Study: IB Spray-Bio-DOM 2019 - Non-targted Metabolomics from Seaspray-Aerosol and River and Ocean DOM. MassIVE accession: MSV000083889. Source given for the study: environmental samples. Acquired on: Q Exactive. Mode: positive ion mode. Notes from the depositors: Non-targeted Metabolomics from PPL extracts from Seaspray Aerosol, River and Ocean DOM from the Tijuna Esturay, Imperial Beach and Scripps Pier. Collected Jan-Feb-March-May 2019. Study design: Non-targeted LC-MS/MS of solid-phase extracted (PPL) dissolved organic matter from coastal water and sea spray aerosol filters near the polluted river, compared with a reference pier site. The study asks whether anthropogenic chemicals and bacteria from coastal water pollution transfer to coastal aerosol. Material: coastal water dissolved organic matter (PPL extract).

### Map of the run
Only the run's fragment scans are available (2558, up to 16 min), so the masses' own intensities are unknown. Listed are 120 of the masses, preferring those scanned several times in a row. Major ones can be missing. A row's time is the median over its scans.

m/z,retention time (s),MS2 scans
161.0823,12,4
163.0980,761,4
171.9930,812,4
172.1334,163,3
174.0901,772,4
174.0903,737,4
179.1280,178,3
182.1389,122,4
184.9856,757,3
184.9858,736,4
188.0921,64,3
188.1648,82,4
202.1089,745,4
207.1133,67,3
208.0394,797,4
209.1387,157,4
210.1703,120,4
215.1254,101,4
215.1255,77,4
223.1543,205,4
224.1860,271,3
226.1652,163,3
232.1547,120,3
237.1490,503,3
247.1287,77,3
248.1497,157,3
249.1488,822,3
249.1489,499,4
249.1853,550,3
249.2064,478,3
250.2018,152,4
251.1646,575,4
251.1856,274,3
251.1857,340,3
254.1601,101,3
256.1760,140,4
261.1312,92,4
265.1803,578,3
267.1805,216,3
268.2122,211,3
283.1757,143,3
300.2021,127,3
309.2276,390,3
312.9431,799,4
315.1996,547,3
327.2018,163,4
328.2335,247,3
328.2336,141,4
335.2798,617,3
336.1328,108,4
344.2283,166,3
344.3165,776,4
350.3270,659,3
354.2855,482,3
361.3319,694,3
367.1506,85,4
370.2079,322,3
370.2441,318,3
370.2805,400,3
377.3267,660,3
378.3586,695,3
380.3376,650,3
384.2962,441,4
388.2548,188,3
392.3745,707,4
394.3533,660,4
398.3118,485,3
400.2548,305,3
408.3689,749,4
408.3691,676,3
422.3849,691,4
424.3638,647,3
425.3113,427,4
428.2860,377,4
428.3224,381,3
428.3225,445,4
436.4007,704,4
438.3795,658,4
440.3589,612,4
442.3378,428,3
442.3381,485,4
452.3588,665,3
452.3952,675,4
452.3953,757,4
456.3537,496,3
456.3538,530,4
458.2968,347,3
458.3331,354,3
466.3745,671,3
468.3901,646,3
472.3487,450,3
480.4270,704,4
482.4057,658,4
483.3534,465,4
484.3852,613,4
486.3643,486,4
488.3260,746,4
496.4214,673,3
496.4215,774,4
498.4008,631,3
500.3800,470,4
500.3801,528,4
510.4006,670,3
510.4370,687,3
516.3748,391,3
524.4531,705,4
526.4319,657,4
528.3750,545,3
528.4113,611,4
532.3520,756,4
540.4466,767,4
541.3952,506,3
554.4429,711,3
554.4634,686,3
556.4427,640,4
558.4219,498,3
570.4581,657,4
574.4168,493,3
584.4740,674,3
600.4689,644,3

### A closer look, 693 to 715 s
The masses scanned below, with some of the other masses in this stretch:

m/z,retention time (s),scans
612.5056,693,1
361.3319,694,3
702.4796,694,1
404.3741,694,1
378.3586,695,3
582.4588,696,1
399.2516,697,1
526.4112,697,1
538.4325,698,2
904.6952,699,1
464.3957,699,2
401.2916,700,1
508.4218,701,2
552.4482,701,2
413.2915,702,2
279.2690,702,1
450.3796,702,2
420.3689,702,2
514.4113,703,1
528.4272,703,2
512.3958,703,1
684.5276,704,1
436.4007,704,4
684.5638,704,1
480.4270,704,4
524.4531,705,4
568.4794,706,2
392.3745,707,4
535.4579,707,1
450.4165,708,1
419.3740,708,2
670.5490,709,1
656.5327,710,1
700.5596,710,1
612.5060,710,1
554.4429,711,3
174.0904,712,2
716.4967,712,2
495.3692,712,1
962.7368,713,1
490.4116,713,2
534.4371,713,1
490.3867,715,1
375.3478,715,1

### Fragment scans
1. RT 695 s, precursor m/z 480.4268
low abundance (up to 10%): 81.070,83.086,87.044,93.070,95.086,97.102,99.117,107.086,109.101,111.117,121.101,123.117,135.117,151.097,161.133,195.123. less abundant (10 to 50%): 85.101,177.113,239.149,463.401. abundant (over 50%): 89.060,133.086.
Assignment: [M+NH4]+ of C26H54O6; a weak lead is 2-[2-[2-[2-(2-hexadecoxyethoxy)ethoxy]ethoxy]ethoxy]ethanol, CCCCCCCCCCCCCCCCOCCOCCOCCOCCOCCO or something close to it. Class: Organooxygen compounds.
Peak assignments:
- m/z 463.401 C26H55O6+ (NH3 lost)
- m/z 239.149 C10H23O6+
- m/z 195.123 C8H19O5+
- m/z 161.133 C12H17+
- m/z 151.097 C6H15O4+
- m/z 135.117 C10H15+
- m/z 123.117 C9H15+
- m/z 121.101 C9H13+
- m/z 111.117 C8H15+
- m/z 109.101 C8H13+
- m/z 107.086 C8H11+
- m/z 99.117 C7H15+
- m/z 97.102 C7H13+
- m/z 95.086 C7H11+
- m/z 93.070 C7H9+
- m/z 87.044 C4H7O2+
- m/z 85.101 C6H13+
- m/z 83.086 C6H11+
- m/z 81.070 C6H9+
Chance of each structure for C26H54O6 [M+NH4]+:
- 2-[2-[2-[2-(2-hexadecoxyethoxy)ethoxy]ethoxy]ethoxy]ethanol, CCCCCCCCCCCCCCCCOCCOCCOCCOCCOCCO: 0.34
- other: 0.66

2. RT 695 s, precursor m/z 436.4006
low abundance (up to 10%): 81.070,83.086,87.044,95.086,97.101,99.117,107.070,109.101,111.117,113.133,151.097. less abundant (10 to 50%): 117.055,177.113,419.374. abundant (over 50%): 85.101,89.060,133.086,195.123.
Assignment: Likely 2-[2-[2-(2-hexadecoxyethoxy)ethoxy]ethoxy]ethanol, CCCCCCCCCCCCCCCCOCCOCCOCCOCCO or a close isomer (C24H50O5, [M+NH4]+). Class: Organooxygen compounds.
Peak assignments:
- m/z 419.374 C24H51O5+ (NH3 lost)
- m/z 195.123 C8H19O5+
- m/z 151.097 C6H15O4+
- m/z 117.055 C5H9O3+
- m/z 113.133 C8H17+
- m/z 111.117 C8H15+
- m/z 109.101 C8H13+
- m/z 107.070 C4H11O3+
- m/z 99.117 C7H15+
- m/z 97.101 C7H13+
- m/z 95.086 C7H11+
- m/z 87.044 C4H7O2+
- m/z 85.101 C6H13+
- m/z 83.086 C6H11+
- m/z 81.070 C6H9+

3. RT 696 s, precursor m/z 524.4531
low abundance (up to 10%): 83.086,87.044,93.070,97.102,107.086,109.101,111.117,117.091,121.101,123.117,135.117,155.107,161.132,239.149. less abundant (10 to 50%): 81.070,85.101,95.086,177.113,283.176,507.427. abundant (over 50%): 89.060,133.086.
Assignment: [M+NH4]+ of C28H58O7; a weak lead is CCCCCCCCCCCCCCCCOCCOCCOCCOCCOCCOCCO or something close to it. Class: Organooxygen compounds.
Peak assignments:
- m/z 507.427 C28H59O7+ (NH3 lost)
- m/z 283.176 C12H27O7+
- m/z 239.149 C10H23O6+
- m/z 161.132 C12H17+
- m/z 155.107 C9H15O2+
- m/z 135.117 C10H15+
- m/z 123.117 C9H15+
- m/z 121.101 C9H13+
- m/z 117.091 C6H13O2+
- m/z 111.117 C8H15+
- m/z 109.101 C8H13+
- m/z 107.086 C8H11+
- m/z 97.102 C7H13+
- m/z 95.086 C7H11+
- m/z 93.070 C7H9+
- m/z 87.044 C4H7O2+
- m/z 85.101 C6H13+
- m/z 83.086 C6H11+
- m/z 81.070 C6H9+

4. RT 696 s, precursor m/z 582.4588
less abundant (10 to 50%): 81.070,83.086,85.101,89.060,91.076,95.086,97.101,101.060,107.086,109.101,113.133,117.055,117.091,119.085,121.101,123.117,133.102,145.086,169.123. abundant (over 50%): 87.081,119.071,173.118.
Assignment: Likely formula C30H60O9 ([M+NH4]+, ion C30H64NO9+). A better scan would help confirm this.
Peak assignments:
- m/z 173.118 C9H17O3+
- m/z 169.123 C10H17O2+
- m/z 145.086 C7H13O3+
- m/z 123.117 C9H15+
- m/z 121.101 C9H13+
- m/z 119.085 C9H11+
- m/z 119.071 C5H11O3+
- m/z 117.091 C6H13O2+
- m/z 117.055 C5H9O3+
- m/z 113.133 C8H17+
- m/z 109.101 C8H13+
- m/z 107.086 C8H11+
- m/z 101.060 C5H9O2+
- m/z 97.101 C7H13+
- m/z 95.086 C7H11+
- m/z 91.076 C4H11O2+
- m/z 89.060 C4H9O2+
- m/z 87.081 C5H11O+
- m/z 85.101 C6H13+
- m/z 83.086 C6H11+
- m/z 81.070 C6H9+
Chance of each structure for C30H60O9 [M+NH4]+:
- CCCCCCCCCCCCCCCC(=O)OCCOCCOCCOCCOCCOCCOCCO: 0.42
- other: 0.58

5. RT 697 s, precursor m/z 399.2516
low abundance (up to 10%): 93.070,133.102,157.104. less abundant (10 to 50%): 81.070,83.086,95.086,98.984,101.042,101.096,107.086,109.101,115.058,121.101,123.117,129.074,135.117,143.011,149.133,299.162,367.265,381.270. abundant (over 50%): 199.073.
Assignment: [M+H]+ of C18H39O7P; best candidate, uncertain: Tri(butoxyethyl)phosphate, CCCCOCCOP(=O)(OCCOCCCC)OCCOCCCC. Class: Organic phosphoric acids and derivatives.
Peak assignments:
- m/z 299.162 C12H28O6P+
- m/z 199.073 C6H16O5P+
- m/z 149.133 C11H17+
- m/z 143.011 C2H8O5P+
- m/z 135.117 C10H15+
- m/z 123.117 C9H15+
- m/z 121.101 C9H13+
- m/z 109.101 C8H13+
- m/z 107.086 C8H11+
- m/z 101.096 C6H13O+
- m/z 98.984 H4O4P+
- m/z 95.086 C7H11+
- m/z 93.070 C7H9+
- m/z 83.086 C6H11+
- m/z 81.070 C6H9+
Chance of each structure for C18H39O7P [M+H]+:
- Tri(butoxyethyl)phosphate, CCCCOCCOP(=O)(OCCOCCCC)OCCOCCCC: 0.61
- other: 0.39

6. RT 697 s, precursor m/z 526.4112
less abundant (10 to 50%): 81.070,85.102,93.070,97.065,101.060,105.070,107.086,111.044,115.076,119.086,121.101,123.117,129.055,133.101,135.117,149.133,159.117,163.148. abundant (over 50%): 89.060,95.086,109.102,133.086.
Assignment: Ion formula probably C30H56NO6+.
Peak assignments:
- m/z 163.148 C12H19+
- m/z 159.117 C12H15+
- m/z 149.133 C11H17+
- m/z 135.117 C10H15+
- m/z 129.055 C6H9O3+
- m/z 123.117 C9H15+
- m/z 121.101 C9H13+
- m/z 119.086 C9H11+
- m/z 115.076 C6H11O2+
- m/z 111.044 C6H7O2+
- m/z 109.102 C8H13+
- m/z 107.086 C8H11+
- m/z 105.070 C8H9+
- m/z 101.060 C5H9O2+
- m/z 97.065 C6H9O+
- m/z 95.086 C7H11+
- m/z 93.070 C7H9+
- m/z 85.102 C6H13+
- m/z 81.070 C6H9+

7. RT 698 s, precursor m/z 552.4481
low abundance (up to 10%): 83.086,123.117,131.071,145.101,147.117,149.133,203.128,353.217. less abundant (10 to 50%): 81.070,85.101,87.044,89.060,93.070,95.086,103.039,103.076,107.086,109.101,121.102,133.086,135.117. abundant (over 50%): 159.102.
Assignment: Likely formula C29H58O8 ([M+NH4]+, ion C29H62NO8+).
Peak assignments:
- m/z 353.217 C16H33O8+
- m/z 203.128 C10H19O4+
- m/z 159.102 C8H15O3+
- m/z 149.133 C11H17+
- m/z 147.117 C11H15+
- m/z 145.101 C11H13+
- m/z 135.117 C10H15+
- m/z 131.071 C6H11O3+
- m/z 123.117 C9H15+
- m/z 121.102 C9H13+
- m/z 109.101 C8H13+
- m/z 107.086 C8H11+
- m/z 103.076 C5H11O2+
- m/z 103.039 C4H7O3+
- m/z 95.086 C7H11+
- m/z 93.070 C7H9+
- m/z 87.044 C4H7O2+
- m/z 85.101 C6H13+
- m/z 83.086 C6H11+
- m/z 81.070 C6H9+

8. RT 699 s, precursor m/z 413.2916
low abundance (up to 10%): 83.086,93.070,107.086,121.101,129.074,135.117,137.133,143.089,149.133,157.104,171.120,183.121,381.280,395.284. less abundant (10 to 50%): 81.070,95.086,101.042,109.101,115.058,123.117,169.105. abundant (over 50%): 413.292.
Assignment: Small ions: 149.133 C11H17+, 137.133 C10H17+, 135.117 C10H15+, 123.117 C9H15+, 121.101 C9H13+, 109.101 C8H13+, 107.086 C8H11+, 95.086 C7H11+, 93.070 C7H9+, 83.086 C6H11+, 81.070 C6H9+. Formula candidates: C24H45OS2+, score 0.21.

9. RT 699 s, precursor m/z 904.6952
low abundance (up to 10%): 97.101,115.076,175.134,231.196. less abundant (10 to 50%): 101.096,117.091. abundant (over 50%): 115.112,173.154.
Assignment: Ion formula probably C46H98NO15+. Class: Organooxygen compounds.
Peak assignments:
- m/z 231.196 C13H27O3+
- m/z 173.154 C10H21O2+
- m/z 117.091 C6H13O2+
- m/z 115.112 C7H15O+
- m/z 115.076 C6H11O2+
- m/z 101.096 C6H13O+
- m/z 97.101 C7H13+
Chance of each structure for C46H94O15 [M+NH4]+:
- CCCCOCC(C)OCC(C)OCC(C)OCC(C)OCC(C)OCC(C)OCC(C)OCC(C)OCC(C)OCC(C)OCC(C)OCC(C)OCC(C)OCC(C)O: 0.43
- CCCCOC(C)COC(C)COC(C)COC(C)COC(C)COC(C)COC(C)COC(C)COC(C)COC(C)COC(C)COC(C)COC(C)COC(C)CO: 0.09
- other: 0.48

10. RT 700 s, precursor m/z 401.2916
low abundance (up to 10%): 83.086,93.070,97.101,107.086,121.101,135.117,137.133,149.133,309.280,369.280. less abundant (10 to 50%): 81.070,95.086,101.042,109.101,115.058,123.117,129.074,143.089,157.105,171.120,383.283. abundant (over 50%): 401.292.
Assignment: Small ions: 149.133 C11H17+, 137.133 C10H17+, 135.117 C10H15+, 123.117 C9H15+, 121.101 C9H13+, 109.101 C8H13+, 107.086 C8H11+, 97.101 C7H13+, 95.086 C7H11+, 93.070 C7H9+, 83.086 C6H11+, 81.070 C6H9+.

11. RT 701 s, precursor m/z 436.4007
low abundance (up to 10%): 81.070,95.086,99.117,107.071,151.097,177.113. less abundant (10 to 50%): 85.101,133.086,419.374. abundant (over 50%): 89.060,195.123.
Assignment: Likely 2-[2-[2-(2-hexadecoxyethoxy)ethoxy]ethoxy]ethanol, CCCCCCCCCCCCCCCCOCCOCCOCCOCCO or a close isomer (C24H50O5, [M+NH4]+). Class: Organooxygen compounds.
Peak assignments:
- m/z 419.374 C24H51O5+ (NH3 lost)
- m/z 195.123 C8H19O5+
- m/z 151.097 C6H15O4+
- m/z 107.071 C4H11O3+
- m/z 99.117 C7H15+
- m/z 95.086 C7H11+
- m/z 85.101 C6H13+
- m/z 81.070 C6H9+

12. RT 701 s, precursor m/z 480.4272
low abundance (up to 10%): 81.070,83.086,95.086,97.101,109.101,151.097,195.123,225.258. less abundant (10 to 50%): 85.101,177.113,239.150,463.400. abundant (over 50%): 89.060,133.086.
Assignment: [M+NH4]+ of C26H54O6; a weak lead is 2-[2-[2-[2-(2-hexadecoxyethoxy)ethoxy]ethoxy]ethoxy]ethanol, CCCCCCCCCCCCCCCCOCCOCCOCCOCCOCCO or something close to it. Class: Organooxygen compounds.
Peak assignments:
- m/z 463.400 C26H55O6+ (NH3 lost)
- m/z 239.150 C10H23O6+
- m/z 225.258 C16H33+
- m/z 195.123 C8H19O5+
- m/z 151.097 C6H15O4+
- m/z 109.101 C8H13+
- m/z 97.101 C7H13+
- m/z 95.086 C7H11+
- m/z 85.101 C6H13+
- m/z 83.086 C6H11+
- m/z 81.070 C6H9+
Chance of each structure for C26H54O6 [M+NH4]+:
- 2-[2-[2-[2-(2-hexadecoxyethoxy)ethoxy]ethoxy]ethoxy]ethanol, CCCCCCCCCCCCCCCCOCCOCCOCCOCCOCCO: 0.34
- other: 0.66

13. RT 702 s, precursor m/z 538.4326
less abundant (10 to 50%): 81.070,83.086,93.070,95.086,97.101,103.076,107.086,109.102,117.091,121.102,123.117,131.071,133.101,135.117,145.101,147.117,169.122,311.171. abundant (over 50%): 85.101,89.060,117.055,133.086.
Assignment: [M+NH4]+ of C28H56O8; a weak lead is CCCCCCCCCCCCCCCOCCOCCOCCOCCOCCOCC(=O)OC or something close to it. Class: Carboxylic acids and derivatives.
Peak assignments:
- m/z 311.171 C13H27O8+
- m/z 169.122 C10H17O2+
- m/z 147.117 C11H15+
- m/z 145.101 C11H13+
- m/z 135.117 C10H15+
- m/z 131.071 C6H11O3+
- m/z 123.117 C9H15+
- m/z 121.102 C9H13+
- m/z 117.091 C6H13O2+
- m/z 117.055 C5H9O3+
- m/z 109.102 C8H13+
- m/z 107.086 C8H11+
- m/z 103.076 C5H11O2+
- m/z 97.101 C7H13+
- m/z 95.086 C7H11+
- m/z 93.070 C7H9+
- m/z 85.101 C6H13+
- m/z 83.086 C6H11+
- m/z 81.070 C6H9+
Chance of each structure for C28H56O8 [M+NH4]+:
- CCCCCCCCCCCCCCCOCCOCCOCCOCCOCCOCC(=O)OC: 0.39
- other: 0.61

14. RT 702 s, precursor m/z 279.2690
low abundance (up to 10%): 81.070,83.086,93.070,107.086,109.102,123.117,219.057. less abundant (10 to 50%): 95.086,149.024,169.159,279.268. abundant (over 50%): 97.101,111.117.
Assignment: Ion formula probably C19H35O+.
Peak assignments:
- m/z 279.268 precursor
- m/z 169.159 C11H21O+
- m/z 123.117 C9H15+
- m/z 111.117 C8H15+
- m/z 109.102 C8H13+
- m/z 107.086 C8H11+
- m/z 97.101 C7H13+
- m/z 95.086 C7H11+
- m/z 93.070 C7H9+
- m/z 83.086 C6H11+
- m/z 81.070 C6H9+

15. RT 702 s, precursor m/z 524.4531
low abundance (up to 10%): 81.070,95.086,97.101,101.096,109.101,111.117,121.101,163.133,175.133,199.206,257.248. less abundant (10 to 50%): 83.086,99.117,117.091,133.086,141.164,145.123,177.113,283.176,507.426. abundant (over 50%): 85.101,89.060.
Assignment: Likely formula C28H58O7 ([M+NH4]+, ion C28H62NO7+).
Peak assignments:
- m/z 507.426 C28H59O7+ (NH3 lost)
- m/z 283.176 C12H27O7+
- m/z 257.248 C16H33O2+
- m/z 199.206 C13H27O+
- m/z 175.133 C9H19O3+
- m/z 163.133 C8H19O3+
- m/z 145.123 C8H17O2+
- m/z 141.164 C10H21+
- m/z 121.101 C9H13+
- m/z 117.091 C6H13O2+
- m/z 111.117 C8H15+
- m/z 109.101 C8H13+
- m/z 101.096 C6H13O+
- m/z 99.117 C7H15+
- m/z 97.101 C7H13+
- m/z 95.086 C7H11+
- m/z 85.101 C6H13+
- m/z 83.086 C6H11+
- m/z 81.070 C6H9+
Chance of each structure for C28H58O7 [M+NH4]+:
- CCCCCCCCCCOCC(C)OCC(C)OCC(C)OCC(C)OCC(C)OCC(C)O (in silico): 0.11
- CCCCCCCCCCCCCCCCOCCOCCOCCOCCOCCOCCO: 0.05
- CCCCCCCCCCCCCOCC(C)OCC(C)OCC(C)OCCOCCOCCO: 0.04
- other: 0.80

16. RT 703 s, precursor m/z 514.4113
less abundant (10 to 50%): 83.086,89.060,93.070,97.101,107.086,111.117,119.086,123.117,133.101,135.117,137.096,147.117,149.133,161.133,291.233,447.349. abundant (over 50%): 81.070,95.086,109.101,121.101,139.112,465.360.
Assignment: Likely formula C29H52O6 ([M+NH4]+, ion C29H56NO6+).
Peak assignments:
- m/z 161.133 C12H17+
- m/z 149.133 C11H17+
- m/z 147.117 C11H15+
- m/z 139.112 C9H15O+
- m/z 137.096 C9H13O+
- m/z 135.117 C10H15+
- m/z 123.117 C9H15+
- m/z 121.101 C9H13+
- m/z 119.086 C9H11+
- m/z 111.117 C8H15+
- m/z 109.101 C8H13+
- m/z 107.086 C8H11+
- m/z 97.101 C7H13+
- m/z 95.086 C7H11+
- m/z 93.070 C7H9+
- m/z 83.086 C6H11+
- m/z 81.070 C6H9+

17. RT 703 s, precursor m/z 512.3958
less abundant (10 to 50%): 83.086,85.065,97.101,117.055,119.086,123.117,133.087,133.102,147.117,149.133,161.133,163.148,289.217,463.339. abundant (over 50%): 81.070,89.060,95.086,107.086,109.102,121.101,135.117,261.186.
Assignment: Ion formula probably C29H54NO6+. Another ion of the same compound would help confirm this.
Peak assignments:
- m/z 261.186 C17H25O2+
- m/z 163.148 C12H19+
- m/z 161.133 C12H17+
- m/z 149.133 C11H17+
- m/z 147.117 C11H15+
- m/z 135.117 C10H15+
- m/z 123.117 C9H15+
- m/z 121.101 C9H13+
- m/z 119.086 C9H11+
- m/z 117.055 C5H9O3+
- m/z 109.102 C8H13+
- m/z 107.086 C8H11+
- m/z 97.101 C7H13+
- m/z 95.086 C7H11+
- m/z 85.065 C5H9O+
- m/z 83.086 C6H11+
- m/z 81.070 C6H9+

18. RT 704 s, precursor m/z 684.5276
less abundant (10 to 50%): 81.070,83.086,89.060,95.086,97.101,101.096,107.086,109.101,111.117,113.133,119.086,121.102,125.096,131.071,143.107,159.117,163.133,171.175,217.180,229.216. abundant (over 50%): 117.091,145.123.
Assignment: Small ions: 171.175 C11H23O+, 163.133 C8H19O3+, 159.117 C12H15+, 145.123 C8H17O2+, 143.107 C8H15O2+, 131.071 C6H11O3+, 125.096 C8H13O+, 121.102 C9H13+, 119.086 C9H11+, 117.091 C6H13O2+, 113.133 C8H17+, 111.117 C8H15+, 109.101 C8H13+, 107.086 C8H11+, 101.096 C6H13O+, 97.101 C7H13+, 95.086 C7H11+, 89.060 C4H9O2+, 83.086 C6H11+, 81.070 C6H9+. Commonly read as 89.060 (polyethylene glycol unit), though other structures fit.

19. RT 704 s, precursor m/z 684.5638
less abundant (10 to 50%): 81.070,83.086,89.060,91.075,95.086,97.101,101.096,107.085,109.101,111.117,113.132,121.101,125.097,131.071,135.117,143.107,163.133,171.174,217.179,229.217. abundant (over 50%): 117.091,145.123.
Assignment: Ion formula probably C36H78NO10+.
Peak assignments:
- m/z 229.217 C14H29O2+
- m/z 171.174 C11H23O+
- m/z 163.133 C8H19O3+
- m/z 145.123 C8H17O2+
- m/z 143.107 C8H15O2+
- m/z 135.117 C10H15+
- m/z 131.071 C6H11O3+
- m/z 125.097 C8H13O+
- m/z 121.101 C9H13+
- m/z 117.091 C6H13O2+
- m/z 113.132 C8H17+
- m/z 111.117 C8H15+
- m/z 109.101 C8H13+
- m/z 107.085 C8H11+
- m/z 101.096 C6H13O+
- m/z 97.101 C7H13+
- m/z 95.086 C7H11+
- m/z 91.075 C4H11O2+
- m/z 83.086 C6H11+
- m/z 81.070 C6H9+
Chance of each structure for C36H74O10 [M+NH4]+:
- OCCCCOCCCCOCCCCOCCCCOCCCCOCCCCOCCCCOCCCCOCCCCO: 0.11
- other: 0.89

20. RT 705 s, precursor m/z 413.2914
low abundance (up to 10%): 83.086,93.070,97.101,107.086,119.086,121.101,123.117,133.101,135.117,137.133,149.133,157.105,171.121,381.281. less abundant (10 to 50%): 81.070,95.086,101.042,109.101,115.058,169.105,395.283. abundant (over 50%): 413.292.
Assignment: Small ions: 149.133 C11H17+, 137.133 C10H17+, 135.117 C10H15+, 123.117 C9H15+, 121.101 C9H13+, 119.086 C9H11+, 109.101 C8H13+, 107.086 C8H11+, 97.101 C7H13+, 95.086 C7H11+, 93.070 C7H9+, 83.086 C6H11+, 81.070 C6H9+.

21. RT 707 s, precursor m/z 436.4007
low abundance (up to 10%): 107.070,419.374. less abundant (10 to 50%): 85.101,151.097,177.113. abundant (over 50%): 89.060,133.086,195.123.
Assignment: Likely 2-[2-[2-(2-hexadecoxyethoxy)ethoxy]ethoxy]ethanol, CCCCCCCCCCCCCCCCOCCOCCOCCOCCO or a close isomer (C24H50O5, [M+NH4]+).
Peak assignments:
- m/z 419.374 C24H51O5+ (NH3 lost)
- m/z 195.123 C8H19O5+
- m/z 151.097 C6H15O4+
- m/z 107.070 C4H11O3+
- m/z 85.101 C6H13+

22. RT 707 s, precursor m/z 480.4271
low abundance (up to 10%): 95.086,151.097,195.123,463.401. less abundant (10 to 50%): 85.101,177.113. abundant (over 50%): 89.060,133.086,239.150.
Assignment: [M+NH4]+ of C26H54O6; a weak lead is 2-[2-[2-[2-(2-hexadecoxyethoxy)ethoxy]ethoxy]ethoxy]ethanol, CCCCCCCCCCCCCCCCOCCOCCOCCOCCOCCO or something close to it. Class: Organooxygen compounds.
Peak assignments:
- m/z 463.401 C26H55O6+ (NH3 lost)
- m/z 239.150 C10H23O6+
- m/z 195.123 C8H19O5+
- m/z 151.097 C6H15O4+
- m/z 95.086 C7H11+
- m/z 85.101 C6H13+

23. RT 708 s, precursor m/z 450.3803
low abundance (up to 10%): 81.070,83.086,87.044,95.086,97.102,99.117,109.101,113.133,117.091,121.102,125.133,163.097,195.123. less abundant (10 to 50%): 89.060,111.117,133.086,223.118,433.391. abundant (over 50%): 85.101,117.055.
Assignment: [M+NH4]+ of C24H48O6; a weak lead is methyl 2-[2-[2-(2-pentadecoxyethoxy)ethoxy]ethoxy]acetate, CCCCCCCCCCCCCCCOCCOCCOCCOCC(=O)OC or something close to it. A better scan would help confirm this.
Peak assignments:
- m/z 223.118 C9H19O6+
- m/z 195.123 C8H19O5+
- m/z 163.097 C7H15O4+
- m/z 125.133 C9H17+
- m/z 121.102 C9H13+
- m/z 117.091 C6H13O2+
- m/z 117.055 C5H9O3+
- m/z 113.133 C8H17+
- m/z 111.117 C8H15+
- m/z 109.101 C8H13+
- m/z 99.117 C7H15+
- m/z 97.102 C7H13+
- m/z 95.086 C7H11+
- m/z 87.044 C4H7O2+
- m/z 85.101 C6H13+
- m/z 83.086 C6H11+
- m/z 81.070 C6H9+

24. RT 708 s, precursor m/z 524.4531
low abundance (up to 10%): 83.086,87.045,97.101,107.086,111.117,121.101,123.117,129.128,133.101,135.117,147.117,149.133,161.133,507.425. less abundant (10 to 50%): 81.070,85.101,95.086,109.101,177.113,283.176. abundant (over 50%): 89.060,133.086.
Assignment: Ion formula probably C28H62NO7+. A better scan would help confirm this.
Peak assignments:
- m/z 507.425 C28H59O7+ (NH3 lost)
- m/z 283.176 C12H27O7+
- m/z 161.133 C12H17+
- m/z 149.133 C11H17+
- m/z 147.117 C11H15+
- m/z 135.117 C10H15+
- m/z 129.128 C8H17O+
- m/z 123.117 C9H15+
- m/z 121.101 C9H13+
- m/z 111.117 C8H15+
- m/z 109.101 C8H13+
- m/z 107.086 C8H11+
- m/z 97.101 C7H13+
- m/z 95.086 C7H11+
- m/z 87.045 C4H7O2+
- m/z 85.101 C6H13+
- m/z 83.086 C6H11+
- m/z 81.070 C6H9+
Chance of each structure for C28H58O7 [M+NH4]+:
- CCCCCCCCCCCCCCCCOCCOCCOCCOCCOCCOCCO: 0.30
- other: 0.70

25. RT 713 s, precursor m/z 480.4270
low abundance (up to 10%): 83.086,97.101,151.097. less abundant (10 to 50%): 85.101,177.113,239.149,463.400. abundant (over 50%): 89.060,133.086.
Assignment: [M+NH4]+ of C26H54O6; a weak lead is 2-[2-[2-[2-(2-hexadecoxyethoxy)ethoxy]ethoxy]ethoxy]ethanol, CCCCCCCCCCCCCCCCOCCOCCOCCOCCOCCO or something close to it. Class: Organooxygen compounds.
Peak assignments:
- m/z 463.400 C26H55O6+ (NH3 lost)
- m/z 239.149 C10H23O6+
- m/z 151.097 C6H15O4+
- m/z 97.101 C7H13+
- m/z 85.101 C6H13+
- m/z 83.086 C6H11+

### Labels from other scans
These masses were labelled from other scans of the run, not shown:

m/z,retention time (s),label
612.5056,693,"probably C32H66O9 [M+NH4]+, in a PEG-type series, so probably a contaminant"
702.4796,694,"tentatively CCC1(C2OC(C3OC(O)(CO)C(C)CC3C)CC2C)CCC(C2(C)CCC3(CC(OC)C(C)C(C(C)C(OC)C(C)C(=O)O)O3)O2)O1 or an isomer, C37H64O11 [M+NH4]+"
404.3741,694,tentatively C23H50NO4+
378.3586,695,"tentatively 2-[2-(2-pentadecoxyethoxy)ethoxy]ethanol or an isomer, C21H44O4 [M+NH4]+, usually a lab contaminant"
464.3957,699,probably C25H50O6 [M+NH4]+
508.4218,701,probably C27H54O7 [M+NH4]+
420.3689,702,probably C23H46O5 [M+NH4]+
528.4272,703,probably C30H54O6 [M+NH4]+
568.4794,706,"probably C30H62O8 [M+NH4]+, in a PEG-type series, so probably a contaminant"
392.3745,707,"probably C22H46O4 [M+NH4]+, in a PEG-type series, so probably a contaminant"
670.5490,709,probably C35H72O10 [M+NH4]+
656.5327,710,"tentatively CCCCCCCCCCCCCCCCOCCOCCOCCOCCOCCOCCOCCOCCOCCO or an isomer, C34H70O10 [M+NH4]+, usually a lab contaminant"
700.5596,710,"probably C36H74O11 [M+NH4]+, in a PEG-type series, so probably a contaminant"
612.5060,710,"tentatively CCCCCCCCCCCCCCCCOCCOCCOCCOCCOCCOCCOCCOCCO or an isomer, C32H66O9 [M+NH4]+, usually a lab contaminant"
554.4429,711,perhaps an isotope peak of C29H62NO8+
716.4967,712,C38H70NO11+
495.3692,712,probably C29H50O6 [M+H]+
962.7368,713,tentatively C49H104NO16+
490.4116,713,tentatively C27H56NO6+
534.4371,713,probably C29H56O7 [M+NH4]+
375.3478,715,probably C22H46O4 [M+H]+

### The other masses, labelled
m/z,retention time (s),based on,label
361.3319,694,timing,"probably [M+H]+ of the molecule that gives 378.3586 (tentatively 2-[2-(2-pentadecoxyethoxy)ethoxy]ethanol or an isomer), usually a lab contaminant"
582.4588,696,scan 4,probably C30H60O9 [M+NH4]+
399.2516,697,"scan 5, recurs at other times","tentatively Tri(butoxyethyl)phosphate, C18H39O7P [M+H]+, usually a lab contaminant (perhaps background, or a peak's tail)"
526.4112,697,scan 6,tentatively C30H56NO6+
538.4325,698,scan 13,"tentatively CCCCCCCCCCCCCCCOCCOCCOCCOCCOCCOCC(=O)OC or an isomer, C28H56O8 [M+NH4]+, usually a lab contaminant"
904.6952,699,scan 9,tentatively C46H98NO15+
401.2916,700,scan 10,unassigned
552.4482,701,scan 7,probably C29H58O8 [M+NH4]+
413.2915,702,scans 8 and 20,unassigned
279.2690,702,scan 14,tentatively C19H35O+
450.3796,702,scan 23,"tentatively methyl 2-[2-[2-(2-pentadecoxyethoxy)ethoxy]ethoxy]acetate or an isomer, C24H48O6 [M+NH4]+, usually a lab contaminant"
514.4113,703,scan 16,probably C29H52O6 [M+NH4]+
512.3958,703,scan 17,tentatively C29H54NO6+
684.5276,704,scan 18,unassigned
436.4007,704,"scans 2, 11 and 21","likely 2-[2-[2-(2-hexadecoxyethoxy)ethoxy]ethoxy]ethanol or an isomer, C24H50O5 [M+NH4]+, usually a lab contaminant"
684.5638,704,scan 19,tentatively C36H78NO10+
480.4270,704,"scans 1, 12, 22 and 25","tentatively 2-[2-[2-[2-(2-hexadecoxyethoxy)ethoxy]ethoxy]ethoxy]ethanol or an isomer, C26H54O6 [M+NH4]+, usually a lab contaminant"
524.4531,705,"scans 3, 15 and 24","tentatively CCCCCCCCCCCCCCCCOCCOCCOCCOCCOCCOCCO or an isomer, C28H58O7 [M+NH4]+, usually a lab contaminant"
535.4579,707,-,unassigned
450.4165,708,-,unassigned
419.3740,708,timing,"probably [M+H]+ of the molecule that gives 436.4007 (C24H50O5), usually a lab contaminant"
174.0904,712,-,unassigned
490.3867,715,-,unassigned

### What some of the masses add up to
- At 695 s, 2 masses probably come from one molecule, tentatively 2-[2-(2-pentadecoxyethoxy)ethoxy]ethanol or an isomer (C21H44O4), usually a lab contaminant: 378.3586 [M+NH4]+ and 361.3319 [M+H]+.
- At 704 s, 2 masses probably come from one molecule, likely 2-[2-[2-(2-hexadecoxyethoxy)ethoxy]ethoxy]ethanol or an isomer (C24H50O5), usually a lab contaminant: 436.4007 [M+NH4]+ and 419.3740 [M+H]+.